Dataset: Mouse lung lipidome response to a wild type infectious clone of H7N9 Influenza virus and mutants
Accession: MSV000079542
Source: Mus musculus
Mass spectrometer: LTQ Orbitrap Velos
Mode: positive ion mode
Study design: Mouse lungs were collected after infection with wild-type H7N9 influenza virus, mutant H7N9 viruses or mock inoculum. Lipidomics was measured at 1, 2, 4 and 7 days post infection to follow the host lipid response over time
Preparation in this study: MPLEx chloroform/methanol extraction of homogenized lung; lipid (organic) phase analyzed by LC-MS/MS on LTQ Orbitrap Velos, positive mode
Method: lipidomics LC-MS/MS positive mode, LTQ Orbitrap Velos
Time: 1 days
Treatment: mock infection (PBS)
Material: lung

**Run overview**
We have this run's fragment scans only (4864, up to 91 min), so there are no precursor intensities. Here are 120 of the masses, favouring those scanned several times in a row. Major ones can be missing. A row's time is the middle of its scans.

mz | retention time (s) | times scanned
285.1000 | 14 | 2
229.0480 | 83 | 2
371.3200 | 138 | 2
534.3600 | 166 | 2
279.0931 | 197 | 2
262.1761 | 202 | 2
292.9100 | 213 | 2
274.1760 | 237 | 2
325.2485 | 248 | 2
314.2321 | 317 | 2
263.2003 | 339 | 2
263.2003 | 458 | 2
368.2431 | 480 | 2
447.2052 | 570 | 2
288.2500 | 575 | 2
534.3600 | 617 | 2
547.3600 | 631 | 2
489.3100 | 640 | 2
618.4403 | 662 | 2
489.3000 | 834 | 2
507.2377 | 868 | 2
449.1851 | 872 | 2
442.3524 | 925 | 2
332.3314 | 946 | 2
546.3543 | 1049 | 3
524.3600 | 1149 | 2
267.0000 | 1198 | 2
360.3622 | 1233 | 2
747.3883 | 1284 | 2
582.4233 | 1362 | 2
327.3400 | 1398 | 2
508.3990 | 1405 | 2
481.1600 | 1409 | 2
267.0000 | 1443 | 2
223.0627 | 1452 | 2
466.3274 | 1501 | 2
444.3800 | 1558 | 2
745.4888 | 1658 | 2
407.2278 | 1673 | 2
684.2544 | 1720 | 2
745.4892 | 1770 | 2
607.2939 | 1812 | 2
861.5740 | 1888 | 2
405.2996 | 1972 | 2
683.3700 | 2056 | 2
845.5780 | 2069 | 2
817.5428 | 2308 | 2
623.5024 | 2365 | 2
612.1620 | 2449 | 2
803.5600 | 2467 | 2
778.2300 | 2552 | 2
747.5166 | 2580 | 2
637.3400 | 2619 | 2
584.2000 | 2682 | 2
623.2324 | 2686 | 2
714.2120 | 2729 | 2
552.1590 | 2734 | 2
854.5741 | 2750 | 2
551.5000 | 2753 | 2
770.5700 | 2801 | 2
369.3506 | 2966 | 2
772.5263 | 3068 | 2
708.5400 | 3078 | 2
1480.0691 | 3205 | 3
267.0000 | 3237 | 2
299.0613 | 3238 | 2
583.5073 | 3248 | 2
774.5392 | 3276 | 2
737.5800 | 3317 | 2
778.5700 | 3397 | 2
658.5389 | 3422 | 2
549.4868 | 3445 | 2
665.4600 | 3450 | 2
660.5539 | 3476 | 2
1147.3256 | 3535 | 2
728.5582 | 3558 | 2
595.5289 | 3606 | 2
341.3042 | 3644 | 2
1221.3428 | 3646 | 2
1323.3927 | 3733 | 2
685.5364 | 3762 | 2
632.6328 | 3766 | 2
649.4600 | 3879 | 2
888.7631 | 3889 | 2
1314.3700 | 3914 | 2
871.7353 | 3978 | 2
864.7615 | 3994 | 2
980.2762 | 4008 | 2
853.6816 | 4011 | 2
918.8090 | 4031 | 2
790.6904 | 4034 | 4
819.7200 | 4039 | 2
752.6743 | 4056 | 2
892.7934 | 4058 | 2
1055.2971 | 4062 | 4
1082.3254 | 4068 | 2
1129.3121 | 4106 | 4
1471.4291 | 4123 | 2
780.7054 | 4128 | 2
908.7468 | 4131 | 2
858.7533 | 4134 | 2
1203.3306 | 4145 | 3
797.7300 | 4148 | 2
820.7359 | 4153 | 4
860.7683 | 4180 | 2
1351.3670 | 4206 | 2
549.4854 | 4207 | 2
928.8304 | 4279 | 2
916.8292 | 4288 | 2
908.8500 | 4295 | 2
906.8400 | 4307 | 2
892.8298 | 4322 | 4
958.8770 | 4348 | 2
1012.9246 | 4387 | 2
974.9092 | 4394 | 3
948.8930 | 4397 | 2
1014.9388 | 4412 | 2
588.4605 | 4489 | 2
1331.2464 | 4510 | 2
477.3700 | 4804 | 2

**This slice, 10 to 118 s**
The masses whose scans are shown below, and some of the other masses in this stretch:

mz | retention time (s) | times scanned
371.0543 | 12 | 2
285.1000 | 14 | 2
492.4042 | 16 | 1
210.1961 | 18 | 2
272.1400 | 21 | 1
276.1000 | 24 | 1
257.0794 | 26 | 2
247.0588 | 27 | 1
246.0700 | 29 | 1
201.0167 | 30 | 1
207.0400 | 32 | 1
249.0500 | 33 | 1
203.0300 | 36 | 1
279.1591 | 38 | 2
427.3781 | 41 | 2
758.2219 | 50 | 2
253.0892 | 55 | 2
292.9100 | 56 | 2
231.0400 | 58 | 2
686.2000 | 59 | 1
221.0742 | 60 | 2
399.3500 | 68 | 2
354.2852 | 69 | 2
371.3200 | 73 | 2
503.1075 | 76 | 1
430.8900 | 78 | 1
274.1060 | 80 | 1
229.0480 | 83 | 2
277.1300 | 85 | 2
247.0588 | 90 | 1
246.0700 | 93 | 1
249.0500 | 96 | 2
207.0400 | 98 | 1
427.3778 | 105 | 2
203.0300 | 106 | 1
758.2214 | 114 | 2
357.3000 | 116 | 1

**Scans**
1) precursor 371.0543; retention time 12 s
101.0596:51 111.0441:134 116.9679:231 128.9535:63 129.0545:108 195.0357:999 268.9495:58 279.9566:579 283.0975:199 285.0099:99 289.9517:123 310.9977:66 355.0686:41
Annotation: Likely metal adduct ion. This scan alone may not settle the call. Estimated probability 0.74.

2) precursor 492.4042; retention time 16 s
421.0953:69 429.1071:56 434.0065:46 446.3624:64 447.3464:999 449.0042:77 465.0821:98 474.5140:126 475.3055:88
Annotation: Formula candidates: C30H54NO4+ 0.08. Neutral losses: C2H7N to 447.3464.

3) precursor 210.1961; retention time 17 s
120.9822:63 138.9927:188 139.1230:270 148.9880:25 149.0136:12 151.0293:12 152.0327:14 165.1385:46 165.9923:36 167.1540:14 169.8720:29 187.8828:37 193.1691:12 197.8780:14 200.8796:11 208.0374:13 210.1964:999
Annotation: Ion formula probably C12H24N3+.

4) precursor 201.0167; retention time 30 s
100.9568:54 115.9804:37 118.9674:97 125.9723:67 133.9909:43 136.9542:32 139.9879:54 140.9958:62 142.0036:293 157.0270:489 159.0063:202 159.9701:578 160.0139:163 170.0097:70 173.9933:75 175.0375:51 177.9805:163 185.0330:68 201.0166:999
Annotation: Neutral losses: C2H2O to 159.0063, CO2 to 157.0270, C2H4O2 to 140.9958.

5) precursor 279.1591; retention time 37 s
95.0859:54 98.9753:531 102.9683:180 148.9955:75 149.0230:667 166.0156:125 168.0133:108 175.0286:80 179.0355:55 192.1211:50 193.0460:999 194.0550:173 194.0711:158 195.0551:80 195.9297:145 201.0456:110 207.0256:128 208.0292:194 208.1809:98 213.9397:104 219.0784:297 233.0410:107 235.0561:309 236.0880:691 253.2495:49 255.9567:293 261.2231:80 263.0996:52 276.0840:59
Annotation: Ion formula probably C16H23O4+. This scan alone may not settle the call.

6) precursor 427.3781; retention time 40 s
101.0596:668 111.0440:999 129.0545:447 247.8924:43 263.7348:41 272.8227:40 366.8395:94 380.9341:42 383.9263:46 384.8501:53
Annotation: C26H51O4+; most likely C26H50O4 as [M+H]+. No structure assigned. Estimated probability 0.97. Likely class: Fatty Acyls.
Assigned peaks:
  m/z 101.0596 C5H9O2+
  m/z 111.0440 C6H7O2+
  m/z 129.0545 C6H9O3+
Candidates for C26H50O4 [M+H]+, with the chance of each:
  bis(8-methylnonyl) hexanedioate, CC(C)CCCCCCCOC(=O)CCCCC(=O)OCCCCCCCC(C)C: 0.21
  didecyl hexanedioate, CCCCCCCCCCOC(=O)CCCCC(=O)OCCCCCCCCCC: 0.08
  bis(5-methyl-2-propan-2-ylhexyl) hexanedioate, CC(C)CCC(COC(=O)CCCCC(=O)OCC(CCC(C)C)C(C)C)C(C)C: 0.03
  none of these: 0.68

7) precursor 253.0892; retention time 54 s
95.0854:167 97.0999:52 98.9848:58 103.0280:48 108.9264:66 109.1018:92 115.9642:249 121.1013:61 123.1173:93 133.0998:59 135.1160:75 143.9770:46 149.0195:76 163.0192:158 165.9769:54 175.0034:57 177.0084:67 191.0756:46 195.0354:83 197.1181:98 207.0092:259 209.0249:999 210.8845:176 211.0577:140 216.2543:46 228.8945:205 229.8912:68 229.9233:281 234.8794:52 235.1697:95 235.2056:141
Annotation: Low-mass fragments fit 135.1160 C10H15+, 123.1173 C9H15+, 121.1013 C9H13+, 109.1018 C8H13+, 95.0854 C7H11+.

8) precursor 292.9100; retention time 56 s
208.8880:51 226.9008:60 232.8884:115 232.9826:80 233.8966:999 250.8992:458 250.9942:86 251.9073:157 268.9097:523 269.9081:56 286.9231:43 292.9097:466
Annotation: Likely inorganic or metal-containing ion. Estimated probability 0.80.

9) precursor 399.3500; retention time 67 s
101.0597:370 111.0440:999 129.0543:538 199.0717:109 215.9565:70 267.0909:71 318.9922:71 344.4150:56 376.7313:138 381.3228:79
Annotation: Low-mass fragments fit 111.0440 C6H7O2+, 101.0597 C5H9O2+.

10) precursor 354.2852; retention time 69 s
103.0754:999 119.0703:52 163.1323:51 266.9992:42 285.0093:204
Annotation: Low-mass fragments fit 163.1323 C8H19O3+, 119.0703 C5H11O3+, 103.0754 C5H11O2+.

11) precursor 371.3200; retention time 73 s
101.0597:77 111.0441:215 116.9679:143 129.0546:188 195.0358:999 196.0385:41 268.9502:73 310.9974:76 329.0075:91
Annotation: Low-mass fragments fit 129.0546 C6H9O3+, 111.0441 C6H7O2+, 101.0597 C5H9O2+.

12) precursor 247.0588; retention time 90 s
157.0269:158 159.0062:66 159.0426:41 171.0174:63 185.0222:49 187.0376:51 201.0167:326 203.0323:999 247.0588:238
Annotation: Formula candidates: C7H12N4O4P+ 0.20. Neutral losses: C2H6O to 201.0167.

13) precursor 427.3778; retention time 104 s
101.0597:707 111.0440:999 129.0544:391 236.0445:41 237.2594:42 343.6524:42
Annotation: C26H51O4+; most likely C26H50O4 as [M+H]+. No structure assigned. Estimated probability 0.98. Likely class: Fatty Acyls.
Assigned peaks:
  m/z 101.0597 C5H9O2+
  m/z 111.0440 C6H7O2+
  m/z 129.0544 C6H9O3+
Candidates for C26H50O4 [M+H]+, with the chance of each:
  bis(8-methylnonyl) hexanedioate, CC(C)CCCCCCCOC(=O)CCCCC(=O)OCCCCCCCC(C)C: 0.21
  didecyl hexanedioate, CCCCCCCCCCOC(=O)CCCCC(=O)OCCCCCCCCCC: 0.08
  bis(5-methyl-2-propan-2-ylhexyl) hexanedioate, CC(C)CCC(COC(=O)CCCCC(=O)OCC(CCC(C)C)C(C)C)C(C)C: 0.03
  none of these: 0.68

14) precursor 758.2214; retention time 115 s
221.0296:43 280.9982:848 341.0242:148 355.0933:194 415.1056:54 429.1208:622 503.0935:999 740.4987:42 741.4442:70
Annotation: Likely siloxane background ion. This scan alone may not settle the call. Estimated probability 0.93.

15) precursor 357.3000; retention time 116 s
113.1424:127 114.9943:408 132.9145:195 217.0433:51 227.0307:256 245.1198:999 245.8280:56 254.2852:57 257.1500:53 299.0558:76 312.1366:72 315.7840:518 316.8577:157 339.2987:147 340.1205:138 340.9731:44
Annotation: Ion formula probably C21H41O4+. This scan alone may not settle the call. Some main peaks are unassigned, so the spectrum may be mixed.

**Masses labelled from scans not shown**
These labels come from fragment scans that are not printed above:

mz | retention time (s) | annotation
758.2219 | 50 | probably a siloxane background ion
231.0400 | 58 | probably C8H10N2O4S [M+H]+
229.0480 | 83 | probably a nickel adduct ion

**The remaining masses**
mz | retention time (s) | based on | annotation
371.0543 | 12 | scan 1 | probably a metal adduct ion
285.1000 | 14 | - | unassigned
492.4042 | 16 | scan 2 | unassigned
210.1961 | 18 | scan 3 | tentatively C12H24N3+
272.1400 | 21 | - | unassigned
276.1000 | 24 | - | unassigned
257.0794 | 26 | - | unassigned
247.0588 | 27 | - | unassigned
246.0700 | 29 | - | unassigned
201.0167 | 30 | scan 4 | unassigned
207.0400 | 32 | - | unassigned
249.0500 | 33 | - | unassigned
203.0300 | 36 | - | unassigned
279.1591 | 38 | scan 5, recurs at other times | tentatively C16H23O4+ (perhaps background, or a peak's tail)
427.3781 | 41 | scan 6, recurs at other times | probably C26H50O4 [M+H]+ (perhaps background, or a peak's tail)
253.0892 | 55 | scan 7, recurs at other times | unassigned (perhaps background, or a peak's tail)
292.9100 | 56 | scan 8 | probably an inorganic or metal-containing ion
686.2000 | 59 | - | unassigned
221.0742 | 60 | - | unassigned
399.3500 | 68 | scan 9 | unassigned
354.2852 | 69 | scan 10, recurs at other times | unassigned (perhaps background, or a peak's tail)
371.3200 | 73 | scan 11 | unassigned
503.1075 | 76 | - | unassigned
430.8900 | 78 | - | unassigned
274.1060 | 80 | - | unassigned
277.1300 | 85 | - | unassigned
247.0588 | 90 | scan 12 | unassigned
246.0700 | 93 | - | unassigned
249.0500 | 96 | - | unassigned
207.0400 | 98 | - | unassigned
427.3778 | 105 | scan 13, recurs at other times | probably C26H50O4 [M+H]+ (perhaps background, or a peak's tail)
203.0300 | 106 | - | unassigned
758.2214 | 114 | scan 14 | probably a siloxane background ion
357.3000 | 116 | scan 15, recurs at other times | tentatively C21H41O4+ (the spectrum may be mixed) (perhaps background, or a peak's tail)